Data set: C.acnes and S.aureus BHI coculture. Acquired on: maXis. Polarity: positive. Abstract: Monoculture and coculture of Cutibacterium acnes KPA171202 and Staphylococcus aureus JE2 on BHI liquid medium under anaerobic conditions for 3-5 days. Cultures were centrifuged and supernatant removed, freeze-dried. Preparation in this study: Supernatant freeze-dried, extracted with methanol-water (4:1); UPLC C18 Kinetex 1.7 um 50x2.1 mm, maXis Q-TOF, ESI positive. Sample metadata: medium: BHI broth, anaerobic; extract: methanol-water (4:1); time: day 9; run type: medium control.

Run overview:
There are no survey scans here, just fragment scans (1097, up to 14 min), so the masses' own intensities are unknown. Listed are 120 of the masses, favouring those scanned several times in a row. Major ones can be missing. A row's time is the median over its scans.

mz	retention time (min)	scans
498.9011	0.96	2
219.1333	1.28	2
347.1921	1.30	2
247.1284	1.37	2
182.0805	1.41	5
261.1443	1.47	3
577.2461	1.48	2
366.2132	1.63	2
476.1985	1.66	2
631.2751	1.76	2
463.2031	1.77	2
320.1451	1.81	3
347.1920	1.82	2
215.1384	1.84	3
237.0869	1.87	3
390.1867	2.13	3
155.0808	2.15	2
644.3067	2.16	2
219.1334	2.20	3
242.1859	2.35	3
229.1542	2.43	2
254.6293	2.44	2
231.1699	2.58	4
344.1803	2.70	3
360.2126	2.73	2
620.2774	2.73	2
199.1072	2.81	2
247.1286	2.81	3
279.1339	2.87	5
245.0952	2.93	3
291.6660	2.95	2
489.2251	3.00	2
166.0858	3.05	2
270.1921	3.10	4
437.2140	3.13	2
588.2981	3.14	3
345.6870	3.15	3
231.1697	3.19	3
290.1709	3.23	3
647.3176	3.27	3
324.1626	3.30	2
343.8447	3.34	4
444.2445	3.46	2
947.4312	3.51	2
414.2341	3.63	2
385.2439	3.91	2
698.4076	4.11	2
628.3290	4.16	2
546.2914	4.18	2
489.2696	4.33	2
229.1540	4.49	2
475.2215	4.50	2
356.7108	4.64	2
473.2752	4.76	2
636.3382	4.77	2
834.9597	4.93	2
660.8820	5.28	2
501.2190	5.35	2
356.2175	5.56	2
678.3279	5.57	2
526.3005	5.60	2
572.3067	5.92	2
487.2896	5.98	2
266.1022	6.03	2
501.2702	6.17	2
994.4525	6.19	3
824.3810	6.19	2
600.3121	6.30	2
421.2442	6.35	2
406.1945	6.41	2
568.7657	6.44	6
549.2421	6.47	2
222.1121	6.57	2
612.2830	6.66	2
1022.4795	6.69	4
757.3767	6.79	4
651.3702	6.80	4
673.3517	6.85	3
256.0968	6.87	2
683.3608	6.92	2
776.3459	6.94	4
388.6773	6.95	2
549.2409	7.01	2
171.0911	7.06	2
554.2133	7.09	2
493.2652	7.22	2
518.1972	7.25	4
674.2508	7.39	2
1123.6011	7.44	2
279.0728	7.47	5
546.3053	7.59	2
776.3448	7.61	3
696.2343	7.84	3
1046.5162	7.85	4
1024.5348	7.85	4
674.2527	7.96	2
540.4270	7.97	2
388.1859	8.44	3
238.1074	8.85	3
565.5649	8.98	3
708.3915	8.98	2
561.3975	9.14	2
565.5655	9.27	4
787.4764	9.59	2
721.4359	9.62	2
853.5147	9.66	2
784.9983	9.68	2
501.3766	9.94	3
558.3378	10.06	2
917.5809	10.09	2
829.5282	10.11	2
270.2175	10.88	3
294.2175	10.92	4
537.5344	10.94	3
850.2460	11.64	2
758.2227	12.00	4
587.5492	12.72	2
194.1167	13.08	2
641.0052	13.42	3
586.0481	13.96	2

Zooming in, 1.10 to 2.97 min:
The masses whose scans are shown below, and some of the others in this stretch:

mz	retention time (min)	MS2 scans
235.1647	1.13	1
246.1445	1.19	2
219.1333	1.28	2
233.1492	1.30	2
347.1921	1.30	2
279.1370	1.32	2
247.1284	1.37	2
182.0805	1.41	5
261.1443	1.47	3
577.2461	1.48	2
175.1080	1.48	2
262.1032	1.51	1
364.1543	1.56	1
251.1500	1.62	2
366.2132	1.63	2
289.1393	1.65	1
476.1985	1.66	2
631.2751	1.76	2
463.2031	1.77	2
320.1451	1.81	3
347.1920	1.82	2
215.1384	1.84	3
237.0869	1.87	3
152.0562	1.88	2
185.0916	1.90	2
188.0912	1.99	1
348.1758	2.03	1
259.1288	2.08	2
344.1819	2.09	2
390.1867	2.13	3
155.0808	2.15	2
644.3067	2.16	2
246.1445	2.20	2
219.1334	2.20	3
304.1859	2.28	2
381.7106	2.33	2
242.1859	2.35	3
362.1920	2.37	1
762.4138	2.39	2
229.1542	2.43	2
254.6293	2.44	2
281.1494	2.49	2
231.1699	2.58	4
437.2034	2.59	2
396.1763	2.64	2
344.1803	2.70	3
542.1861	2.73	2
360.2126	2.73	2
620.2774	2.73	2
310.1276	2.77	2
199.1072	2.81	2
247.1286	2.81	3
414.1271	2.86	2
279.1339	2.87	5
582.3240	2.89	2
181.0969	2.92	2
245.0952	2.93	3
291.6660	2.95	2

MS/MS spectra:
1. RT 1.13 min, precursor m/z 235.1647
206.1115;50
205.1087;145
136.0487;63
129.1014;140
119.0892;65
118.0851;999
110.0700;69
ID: The ion is C10H23N2O4+.
Annotated peaks:
- 118.0851 C5H12NO2+
- 129.1014 C6H13N2O+

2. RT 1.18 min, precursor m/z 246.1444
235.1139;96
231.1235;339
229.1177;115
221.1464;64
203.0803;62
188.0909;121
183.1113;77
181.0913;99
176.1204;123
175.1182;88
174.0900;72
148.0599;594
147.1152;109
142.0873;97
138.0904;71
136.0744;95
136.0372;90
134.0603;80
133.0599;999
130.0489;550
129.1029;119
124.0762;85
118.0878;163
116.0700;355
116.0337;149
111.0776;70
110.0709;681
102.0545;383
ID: Ion C10H20N3O4+, likely [M+H]+ of C10H19N3O4; structure open.
Annotated peaks:
- 102.0545 C4H8NO2+
- 110.0709 C5H8N3+
- 116.0337 C4H6NO3+
- 116.0700 C5H10NO2+
- 130.0489 C5H8NO3+
- 133.0599 C4H9N2O3+
- 136.0744 C8H10NO+
- 138.0904 C8H12NO+
- 148.0599 C5H10NO4+ (C5H10N2 lost)
- 183.1113 C9H15N2O2+ (CH5NO2 lost)
- 188.0909 C8H14NO4+ (C2H6N2 lost)
- 229.1177 C10H17N2O4+ (NH3 lost)

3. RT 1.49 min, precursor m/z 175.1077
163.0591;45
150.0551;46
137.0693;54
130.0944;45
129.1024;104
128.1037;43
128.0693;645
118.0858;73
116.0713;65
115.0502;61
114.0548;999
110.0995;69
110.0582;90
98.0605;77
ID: The ion is C7H15N2O3+.
Annotated peaks:
- 98.0605 C5H8NO+ (C2H7NO2 lost)
- 114.0548 C5H8NO2+ (C2H7NO lost)
- 115.0502 C4H7N2O2+ (C3H8O lost)
- 118.0858 C5H12NO2+ (C2H3NO lost)
- 128.0693 C6H10NO2+ (CH5NO lost)
- 129.1024 C6H13N2O+ (CH2O2 lost)

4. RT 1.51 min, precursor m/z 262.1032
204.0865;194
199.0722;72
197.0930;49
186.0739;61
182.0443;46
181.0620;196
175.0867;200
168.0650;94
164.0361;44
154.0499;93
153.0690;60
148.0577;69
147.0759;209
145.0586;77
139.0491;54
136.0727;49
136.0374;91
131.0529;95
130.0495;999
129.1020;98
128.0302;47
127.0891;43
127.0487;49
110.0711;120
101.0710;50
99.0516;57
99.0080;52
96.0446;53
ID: Ion C9H16N3O6+, likely [M+H]+ of C9H15N3O6; structure open. Class: Carboxylic acids and derivatives.
Structure candidates for C9H15N3O6 [M+H]+, most likely first:
- aspartylglutamine, NC(=O)CCC(NC(=O)C(N)CC(=O)O)C(=O)O 0.10
- none of these 0.90
Annotated peaks:
- 96.0446 C5H6NO+
- 99.0080 C4H3O3+
- 101.0710 C4H9N2O+
- 110.0711 C5H8N3+
- 127.0487 C5H7N2O2+
- 129.1020 C6H13N2O+
- 130.0495 C5H8NO3+
- 139.0491 C6H7N2O2+
- 147.0759 C5H11N2O3+
- 154.0499 C7H8NO3+
- 168.0650 C8H10NO3+ (CH6N2O3 lost)
- 182.0443 C8H8NO4+
- 204.0865 C8H14NO5+ (CH2N2O lost)

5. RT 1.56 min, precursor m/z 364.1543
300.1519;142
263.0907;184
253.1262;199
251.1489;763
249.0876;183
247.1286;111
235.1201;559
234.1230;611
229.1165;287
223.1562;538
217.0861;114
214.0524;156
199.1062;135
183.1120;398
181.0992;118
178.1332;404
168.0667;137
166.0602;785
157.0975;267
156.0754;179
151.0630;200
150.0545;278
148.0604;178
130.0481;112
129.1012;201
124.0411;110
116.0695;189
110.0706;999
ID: Fragments with one fitting formula: 156.0754 C6H10N3O2+, 116.0695 C5H10NO2+, 110.0706 C5H8N3+. Possible markers: 110.0706 (histidine immonium).

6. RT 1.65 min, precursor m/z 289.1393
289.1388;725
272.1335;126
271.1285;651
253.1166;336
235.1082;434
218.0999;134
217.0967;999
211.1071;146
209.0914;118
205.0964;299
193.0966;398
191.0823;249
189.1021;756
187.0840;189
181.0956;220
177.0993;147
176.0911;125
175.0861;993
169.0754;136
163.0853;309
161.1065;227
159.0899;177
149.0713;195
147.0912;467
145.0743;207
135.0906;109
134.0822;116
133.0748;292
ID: Ion C12H21N2O6+, likely [M+H]+ of C12H20N2O6; structure open. Class: Diazines.
Structure candidates for C12H20N2O6 [M+H]+, most likely first:
- 4-[6-(2,3,4-trihydroxybutyl)pyrazin-2-yl]butane-1,2,3-triol, OCC(O)C(O)Cc1cncc(CC(O)C(O)CO)n1 0.09
- 4-[5-(2,3,4-trihydroxybutyl)pyrazin-2-yl]butane-1,2,3-triol, OCC(O)C(O)Cc1cnc(CC(O)C(O)CO)cn1 (in silico) 0.06
- none of these 0.85
Annotated peaks:
- 133.0748 C8H9N2+
- 135.0906 C8H11N2+
- 147.0912 C9H11N2+
- 161.1065 C10H13N2+
- 163.0853 C9H11N2O+
- 169.0754 C11H9N2+
- 175.0861 C10H11N2O+
- 181.0956 C9H13N2O2+
- 189.1021 C11H13N2O+
- 193.0966 C10H13N2O2+
- 205.0964 C11H13N2O2+
- 209.0914 C10H13N2O3+
- 211.1071 C10H15N2O3+ (C2H6O3 lost)
- 217.0967 C12H13N2O2+
- 253.1166 C12H17N2O4+ (2 H2O lost)
- 271.1285 C12H19N2O5+ (H2O lost)
- 289.1388 C12H21N2O6+ (precursor)

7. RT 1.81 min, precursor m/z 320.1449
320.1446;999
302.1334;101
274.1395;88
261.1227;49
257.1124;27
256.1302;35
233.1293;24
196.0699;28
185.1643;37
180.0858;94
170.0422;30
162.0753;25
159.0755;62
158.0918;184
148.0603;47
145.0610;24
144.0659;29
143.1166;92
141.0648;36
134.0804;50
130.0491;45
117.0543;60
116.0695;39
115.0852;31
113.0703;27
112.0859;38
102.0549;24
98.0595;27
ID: Ion C12H22N3O7+; neutral C12H21N3O7, RDBE 4; structure open.
Annotated peaks:
- 98.0595 C5H8NO+
- 102.0549 C4H8NO2+
- 112.0859 C5H10N3+
- 113.0703 C5H9N2O+
- 115.0852 C5H11N2O+
- 116.0695 C5H10NO2+
- 117.0543 C5H9O3+
- 130.0491 C5H8NO3+
- 134.0804 C5H12NO3+
- 141.0648 C6H9N2O2+
- 143.1166 C7H15N2O+
- 145.0610 C5H9N2O3+
- 148.0603 C5H10NO4+
- 158.0918 C6H12N3O2+
- 159.0755 C6H11N2O3+
- 162.0753 C6H12NO4+
- 180.0858 C6H14NO5+
- 185.1643 C10H21N2O+
- 257.1124 C11H17N2O5+ (CH5NO2 lost)
- 274.1395 C11H20N3O5+ (CH2O2 lost)
- 302.1334 C12H20N3O6+ (H2O lost)
- 320.1446 C12H22N3O7+ (precursor)

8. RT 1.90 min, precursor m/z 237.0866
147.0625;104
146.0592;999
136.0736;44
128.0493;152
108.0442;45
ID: Ion C11H13N2O4+, likely [M+H]+ of C11H12N2O4; structure open.
Structure candidates for C11H12N2O4 [M+H]+, most likely first:
- 3-(3-hydroxy-2-oxo-2,3-dihydro-1H-indol-3-yl)-alanine, NC(CC1(O)C(=O)Nc2ccccc21)C(=O)O 0.22
- Formylkynurenine, NC(CC(=O)c1ccccc1NC=O)C(=O)O 0.11
- none of these 0.67
Annotated peaks:
- 108.0442 C6H6NO+
- 128.0493 C9H6N+
- 146.0592 C9H8NO+ (C2H5NO3 lost)

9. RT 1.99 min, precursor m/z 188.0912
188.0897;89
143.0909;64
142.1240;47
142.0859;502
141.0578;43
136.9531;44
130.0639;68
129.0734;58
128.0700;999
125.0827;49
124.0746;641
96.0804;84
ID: Ion C8H14NO4+, likely [M+H]+ of C8H13NO4; structure open.
Structure candidates for C8H13NO4 [M+H]+, most likely first:
- 2-(prop-2-enylamino)pentanedioic acid, C=CCNC(CCC(=O)O)C(=O)O 0.09
- 6-(carboxymethyl)piperidine-2-carboxylic acid, O=C(O)CC1CCCC(C(=O)O)N1 0.06
- 2-(cyclopropylamino)pentanedioic acid, O=C(O)CCC(NC1CC1)C(=O)O 0.04
- none of these 0.81
Annotated peaks:
- 96.0804 C6H10N+ (C2H4O4 lost)
- 124.0746 C7H10NO+ (CH2O2 + H2O lost)
- 128.0700 C6H10NO2+ (C2H4O2 lost)
- 142.0859 C7H12NO2+ (CH2O2 lost)
- 188.0897 C8H14NO4+ (precursor)

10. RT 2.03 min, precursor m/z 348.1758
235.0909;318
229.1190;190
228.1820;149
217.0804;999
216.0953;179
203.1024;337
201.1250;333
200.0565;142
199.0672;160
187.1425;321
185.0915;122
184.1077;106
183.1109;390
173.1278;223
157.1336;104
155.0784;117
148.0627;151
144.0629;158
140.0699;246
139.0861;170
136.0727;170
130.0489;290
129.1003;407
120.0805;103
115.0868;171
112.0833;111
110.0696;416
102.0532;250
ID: Ion C14H26N3O7+, likely [M+H]+ of C14H25N3O7; structure open.
Annotated peaks:
- 115.0868 C5H11N2O+
- 120.0805 C8H10N+
- 130.0489 C5H8NO3+
- 139.0861 C7H11N2O+
- 140.0699 C7H10NO2+
- 148.0627 C8H8N2O+•
- 157.1336 C8H17N2O+
- 173.1278 C8H17N2O2+
- 184.1077 C8H14N3O2+
- 185.0915 C8H13N2O3+
- 187.1425 C9H19N2O2+
- 200.0565 C11H8N2O2+•
- 201.1250 C12H15N3+•
- 203.1024 C8H15N2O4+
- 217.0804 C8H13N2O5+
- 229.1190 C13H15N3O+•
- 235.0909 C8H15N2O6+

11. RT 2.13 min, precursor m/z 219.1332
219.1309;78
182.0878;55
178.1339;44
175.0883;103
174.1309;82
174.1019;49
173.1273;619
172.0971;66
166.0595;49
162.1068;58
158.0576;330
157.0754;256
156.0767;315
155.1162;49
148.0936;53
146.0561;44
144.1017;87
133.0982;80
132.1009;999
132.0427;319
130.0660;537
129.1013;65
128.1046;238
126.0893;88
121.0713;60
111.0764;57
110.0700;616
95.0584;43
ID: The ion is C9H19N2O4+.
Annotated peaks:
- 129.1013 C6H13N2O+ (C3H6O3 lost)
- 132.1009 C6H14NO2+ (C3H5NO2 lost)
- 144.1017 C7H14NO2+ (C2H5NO2 lost)
- 173.1273 C8H17N2O2+ (CH2O2 lost)
- 219.1309 C9H19N2O4+ (precursor)

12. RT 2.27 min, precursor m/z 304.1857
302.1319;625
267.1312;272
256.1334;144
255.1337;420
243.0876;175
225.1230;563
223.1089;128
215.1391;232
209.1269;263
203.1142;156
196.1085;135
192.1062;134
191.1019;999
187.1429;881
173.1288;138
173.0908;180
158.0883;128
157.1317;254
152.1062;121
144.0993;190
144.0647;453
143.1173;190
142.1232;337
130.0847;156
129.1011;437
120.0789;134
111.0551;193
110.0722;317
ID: Ion C13H26N3O5+, likely [M+H]+ of C13H25N3O5; structure open.
Annotated peaks:
- 111.0551 C5H7N2O+
- 129.1011 C6H13N2O+
- 130.0847 C6H12NO2+
- 143.1173 C7H15N2O+
- 144.0647 C6H10NO3+
- 152.1062 C9H14NO+
- 173.0908 C7H13N2O3+
- 187.1429 C9H19N2O2+
- 191.1019 C7H15N2O4+
- 196.1085 C11H16O3+•
- 209.1269 C11H17N2O2+
- 225.1230 C11H17N2O3+
- 255.1337 C12H19N2O4+

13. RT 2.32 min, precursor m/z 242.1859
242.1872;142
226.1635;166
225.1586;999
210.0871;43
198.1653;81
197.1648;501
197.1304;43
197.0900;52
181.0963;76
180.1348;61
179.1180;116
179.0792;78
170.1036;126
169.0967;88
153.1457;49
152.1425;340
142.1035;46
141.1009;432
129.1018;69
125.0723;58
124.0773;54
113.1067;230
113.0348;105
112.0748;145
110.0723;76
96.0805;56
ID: Ion C12H24N3O2+, likely [M+H]+ of C12H23N3O2; structure open.
Structure candidates for C12H23N3O2 [M+H]+, most likely first:
- 3-(4-aminobutyl)-6-(2-methylpropyl)piperazine-2,5-dione, CC(C)CC1NC(=O)C(CCCCN)NC1=O 0.25
- 3-(4-aminobutyl)-6-[(2S)-butan-2-yl]piperazine-2,5-dione, CCC(C)C1NC(=O)C(CCCCN)NC1=O (in silico) 0.06
- none of these 0.69
Annotated peaks:
- 96.0805 C6H10N+
- 112.0748 C6H10NO+
- 113.0348 C4H5N2O2+
- 113.1067 C6H13N2+
- 129.1018 C6H13N2O+
- 141.1009 C7H13N2O+
- 152.1425 C10H18N+ (C2H6N2O2 lost)
- 169.0967 C8H13N2O2+ (C4H11N lost)
- 179.1180 C10H15N2O+
- 197.1648 C11H21N2O+ (CH3NO lost)
- 225.1586 C12H21N2O2+ (NH3 lost)
- 242.1872 C12H24N3O2+ (precursor)

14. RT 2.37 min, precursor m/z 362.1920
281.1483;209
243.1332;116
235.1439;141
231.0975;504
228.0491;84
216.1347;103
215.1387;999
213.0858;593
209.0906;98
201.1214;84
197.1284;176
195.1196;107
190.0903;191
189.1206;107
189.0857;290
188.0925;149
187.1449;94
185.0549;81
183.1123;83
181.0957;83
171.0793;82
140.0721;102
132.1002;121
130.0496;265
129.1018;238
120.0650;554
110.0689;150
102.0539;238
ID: Ion C15H28N3O7+, likely [M+H]+ of C15H27N3O7; structure open.
Annotated peaks:
- 102.0539 C4H8NO2+
- 120.0650 C4H10NO3+
- 129.1018 C6H13N2O+
- 130.0496 C5H8NO3+
- 171.0793 C12H11O+
- 181.0957 C9H13N2O2+
- 183.1123 C9H15N2O2+
- 185.0549 C7H9N2O4+
- 189.0857 C7H13N2O4+
- 197.1284 C10H17N2O2+
- 213.0858 C9H13N2O4+
- 215.1387 C10H19N2O3+
- 231.0975 C9H15N2O5+
- 235.1439 C13H19N2O2+
- 243.1332 C11H19N2O4+
- 281.1483 C14H21N2O4+

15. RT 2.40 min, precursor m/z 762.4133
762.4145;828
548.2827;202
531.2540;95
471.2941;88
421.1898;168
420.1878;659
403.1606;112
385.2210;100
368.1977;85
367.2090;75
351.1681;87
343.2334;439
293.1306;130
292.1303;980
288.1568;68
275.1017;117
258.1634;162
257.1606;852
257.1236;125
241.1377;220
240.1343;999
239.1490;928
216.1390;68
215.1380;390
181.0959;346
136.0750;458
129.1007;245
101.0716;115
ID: Ion C35H56N9O10+, likely [M+H]+ of C35H55N9O10; structure open. Class: Polypeptides.
Structure candidates for C35H55N9O10 [M+H]+, most likely first:
- CC(C)C(NC(=O)C1CCCN1C(=O)C(CCCCN)NC(=O)C(CCC(N)=O)NC(=O)C(CCC(N)=O)NC(=O)C(N)Cc1ccc(O)cc1)C(=O)O (in silico) 0.21
- none of these 0.79
Annotated peaks:
- 129.1007 C6H13N2O+
- 136.0750 C8H10NO+
- 181.0959 C9H13N2O2+
- 215.1380 C10H19N2O3+
- 239.1490 C11H19N4O2+
- 240.1343 C13H20O4+•
- 257.1606 C11H21N4O3+
- 351.1681 C21H23N2O3+
- 367.2090 C20H31O6+
- 762.4145 C35H56N9O10+ (precursor)

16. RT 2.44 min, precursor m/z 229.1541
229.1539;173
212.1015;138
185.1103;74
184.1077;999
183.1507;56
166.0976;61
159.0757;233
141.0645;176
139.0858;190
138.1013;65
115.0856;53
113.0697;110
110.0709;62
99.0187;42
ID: The ion is C11H21N2O3+. Possibly formed in the source.
Annotated peaks:
- 99.0187 C3H3N2O2+
- 113.0697 C5H9N2O+
- 115.0856 C5H11N2O+
- 139.0858 C7H11N2O+ (C4H10O2 lost)
- 141.0645 C6H9N2O2+ (C5H12O lost)
- 159.0757 C6H11N2O3+ (C5H10 lost)
- 229.1539 C11H21N2O3+ (precursor)

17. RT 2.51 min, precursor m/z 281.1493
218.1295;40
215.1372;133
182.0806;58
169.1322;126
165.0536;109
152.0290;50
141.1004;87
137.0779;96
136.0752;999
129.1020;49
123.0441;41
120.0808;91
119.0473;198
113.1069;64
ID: Ion C14H21N2O4+, likely [M+H]+ of C14H20N2O4; structure open. Class: Carboxylic acids and derivatives.
Structure candidates for C14H20N2O4 [M+H]+, most likely first:
- 2-(5-aminopentanoylamino)-3-(4-hydroxyphenyl)propanoic acid, NCCCCC(=O)NC(Cc1ccc(O)cc1)C(=O)O 0.17
- Val-Tyr, CC(C)C(N)C(=O)NC(Cc1ccc(O)cc1)C(=O)O 0.09
- none of these 0.74
Annotated peaks:
- 113.1069 C6H13N2+
- 120.0808 C8H10N+
- 123.0441 C7H7O2+
- 129.1020 C6H13N2O+
- 136.0752 C8H10NO+
- 165.0536 C9H9O3+
- 169.1322 C9H17N2O+
- 182.0806 C9H12NO3+ (C5H9NO lost)
- 215.1372 C10H19N2O3+ (C4H2O lost)

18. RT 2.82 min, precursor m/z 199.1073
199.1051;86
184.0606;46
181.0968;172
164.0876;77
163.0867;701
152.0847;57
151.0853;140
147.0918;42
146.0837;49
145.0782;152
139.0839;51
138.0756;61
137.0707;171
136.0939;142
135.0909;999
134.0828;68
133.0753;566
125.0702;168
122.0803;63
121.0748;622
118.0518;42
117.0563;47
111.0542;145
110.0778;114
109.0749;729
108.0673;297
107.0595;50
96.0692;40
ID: Ion C9H15N2O3+, likely [M+H]+ of C9H14N2O3; structure open.
Structure candidates for C9H14N2O3 [M+H]+, most likely first:
- 2-Methyl-3-(2',3',4'-trihydroxybutyl)pyrazine, Cc1nccnc1CC(O)C(O)CO 0.36
- 4-(6-methylpyrazin-2-yl)butane-1,2,3-triol, Cc1cncc(CC(O)C(O)CO)n1 0.17
- none of these 0.47
Annotated peaks:
- 107.0595 C6H7N2+ (C3H8O3 lost)
- 108.0673 C6H8N2+•
- 109.0749 C6H9N2+ (C3H6O3 lost)
- 111.0542 C5H7N2O+ (C4H8O2 lost)
- 121.0748 C7H9N2+ (C2H6O3 lost)
- 125.0702 C6H9N2O+ (C3H6O2 lost)
- 133.0753 C8H9N2+
- 135.0909 C8H11N2+ (CH2O2 + H2O lost)
- 137.0707 C7H9N2O+ (C2H6O2 lost)
- 151.0853 C8H11N2O+ (CH4O2 lost)
- 163.0867 C9H11N2O+ (2 H2O lost)
- 181.0968 C9H13N2O2+ (H2O lost)
- 199.1051 C9H15N2O3+ (precursor)

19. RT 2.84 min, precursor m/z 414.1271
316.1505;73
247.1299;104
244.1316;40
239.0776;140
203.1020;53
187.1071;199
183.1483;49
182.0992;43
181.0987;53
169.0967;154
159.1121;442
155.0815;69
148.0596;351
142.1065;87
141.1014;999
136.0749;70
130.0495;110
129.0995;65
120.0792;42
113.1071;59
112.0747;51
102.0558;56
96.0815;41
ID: Ion C13H25N3O10P+, likely [M+H]+ of C13H24N3O10P; structure open.
Structure candidates for C13H24N3O10P [M+H]+, most likely first:
- CC(C)C(NC(=O)C(N)COP(=O)(O)O)C(=O)NC(CCC(=O)O)C(=O)O (in silico) 0.19
- none of these 0.81
Annotated peaks:
- 112.0747 C6H10NO+
- 113.1071 C6H13N2+
- 130.0495 C5H8NO3+
- 136.0749 C8H10NO+
- 141.1014 C7H13N2O+
- 148.0596 C5H10NO4+
- 159.1121 C7H15N2O2+
- 169.0967 C8H13N2O2+
- 181.0987 C7H18O3P+
- 183.1483 C10H19N2O+
- 187.1071 C8H15N2O3+
- 203.1020 C8H15N2O4+
- 239.0776 C7H16N2O5P+

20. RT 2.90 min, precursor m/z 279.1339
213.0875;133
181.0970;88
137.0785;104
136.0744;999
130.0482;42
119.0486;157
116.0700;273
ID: Level 3: C14H18N2O4 | [M+H]+ | tyrosyl-proline or isomer | NC(Cc1ccc(O)cc1)C(=O)N1CCCC1C(=O)O. Belongs to Organic acids and derivatives / Carboxylic acids and derivatives.
Annotated peaks:
- 116.0700 C5H10NO2+
- 119.0486 C8H7O+
- 136.0744 C8H10NO+

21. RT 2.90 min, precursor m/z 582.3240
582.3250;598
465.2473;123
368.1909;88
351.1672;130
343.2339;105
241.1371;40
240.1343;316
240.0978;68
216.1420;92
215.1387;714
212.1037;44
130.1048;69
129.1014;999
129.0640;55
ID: Ion C26H44N7O8+, likely [M+H]+ of C26H43N7O8; structure open. Class: Polypeptides.
Annotated peaks:
- 129.1014 C6H13N2O+
- 215.1387 C10H19N2O3+
- 240.1343 C13H20O4+•
- 351.1672 C18H25NO6+•
- 368.1909 C16H26N5O5+
- 582.3250 C26H44N7O8+ (precursor)

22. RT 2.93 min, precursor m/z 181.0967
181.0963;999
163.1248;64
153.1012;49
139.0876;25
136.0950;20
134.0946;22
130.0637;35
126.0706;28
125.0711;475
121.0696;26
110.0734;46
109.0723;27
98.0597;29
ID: The ion is C9H13N2O2+.
Annotated peaks:
- 98.0597 C5H8NO+ (C4H5NO lost)
- 125.0711 C6H9N2O+ (C3H4O lost)
- 153.1012 C8H13N2O+ (CO lost)
- 181.0963 C9H13N2O2+ (precursor)

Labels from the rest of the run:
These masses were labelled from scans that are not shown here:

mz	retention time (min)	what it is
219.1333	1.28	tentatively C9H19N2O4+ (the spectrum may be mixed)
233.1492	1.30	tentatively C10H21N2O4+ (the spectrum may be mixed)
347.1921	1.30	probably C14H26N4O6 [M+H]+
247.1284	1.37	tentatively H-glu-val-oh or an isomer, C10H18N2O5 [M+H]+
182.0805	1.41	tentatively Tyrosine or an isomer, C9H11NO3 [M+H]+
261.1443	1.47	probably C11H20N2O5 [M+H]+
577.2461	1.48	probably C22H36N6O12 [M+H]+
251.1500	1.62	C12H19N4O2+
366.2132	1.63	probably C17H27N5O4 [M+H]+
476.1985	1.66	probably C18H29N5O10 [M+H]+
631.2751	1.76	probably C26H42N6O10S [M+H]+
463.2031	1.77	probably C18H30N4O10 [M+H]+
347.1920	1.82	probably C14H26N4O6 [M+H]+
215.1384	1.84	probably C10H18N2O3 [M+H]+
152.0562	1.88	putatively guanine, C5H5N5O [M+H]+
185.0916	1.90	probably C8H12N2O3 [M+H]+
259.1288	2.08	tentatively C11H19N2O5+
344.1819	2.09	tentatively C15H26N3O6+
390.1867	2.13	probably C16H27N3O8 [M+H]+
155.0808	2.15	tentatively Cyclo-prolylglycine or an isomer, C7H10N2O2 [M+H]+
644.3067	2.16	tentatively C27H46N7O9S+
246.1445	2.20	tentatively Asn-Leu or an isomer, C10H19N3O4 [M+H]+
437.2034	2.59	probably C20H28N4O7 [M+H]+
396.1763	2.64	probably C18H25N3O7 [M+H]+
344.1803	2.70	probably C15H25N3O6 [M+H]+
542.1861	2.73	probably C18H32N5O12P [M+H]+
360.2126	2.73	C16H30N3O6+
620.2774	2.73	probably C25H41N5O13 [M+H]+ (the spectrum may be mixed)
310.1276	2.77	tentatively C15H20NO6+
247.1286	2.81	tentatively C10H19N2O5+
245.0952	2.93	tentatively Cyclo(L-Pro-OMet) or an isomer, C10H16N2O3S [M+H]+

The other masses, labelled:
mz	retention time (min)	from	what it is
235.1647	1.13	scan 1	C10H23N2O4+
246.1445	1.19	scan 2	probably C10H19N3O4 [M+H]+
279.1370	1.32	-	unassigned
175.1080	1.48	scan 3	C7H15N2O3+
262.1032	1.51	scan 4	probably C9H15N3O6 [M+H]+
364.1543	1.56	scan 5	unassigned
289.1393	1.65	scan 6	probably C12H20N2O6 [M+H]+
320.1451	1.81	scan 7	C12H22N3O7+
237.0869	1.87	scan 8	probably C11H12N2O4 [M+H]+
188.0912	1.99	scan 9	probably C8H13NO4 [M+H]+
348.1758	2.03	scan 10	probably C14H25N3O7 [M+H]+
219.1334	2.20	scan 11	C9H19N2O4+
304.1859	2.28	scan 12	probably C13H25N3O5 [M+H]+
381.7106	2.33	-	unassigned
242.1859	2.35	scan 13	probably C12H23N3O2 [M+H]+
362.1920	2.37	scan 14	probably C15H27N3O7 [M+H]+
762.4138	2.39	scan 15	probably C35H55N9O10 [M+H]+
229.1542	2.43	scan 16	probably C11H21N2O3+
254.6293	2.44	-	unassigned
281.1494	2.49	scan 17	probably C14H20N2O4 [M+H]+
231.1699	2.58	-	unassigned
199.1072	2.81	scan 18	probably C9H14N2O3 [M+H]+
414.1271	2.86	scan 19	probably C13H24N3O10P [M+H]+
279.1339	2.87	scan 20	tentatively tyrosyl-proline or an isomer, C14H18N2O4 [M+H]+
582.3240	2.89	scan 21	probably C26H43N7O8 [M+H]+
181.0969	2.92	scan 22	C9H13N2O2+
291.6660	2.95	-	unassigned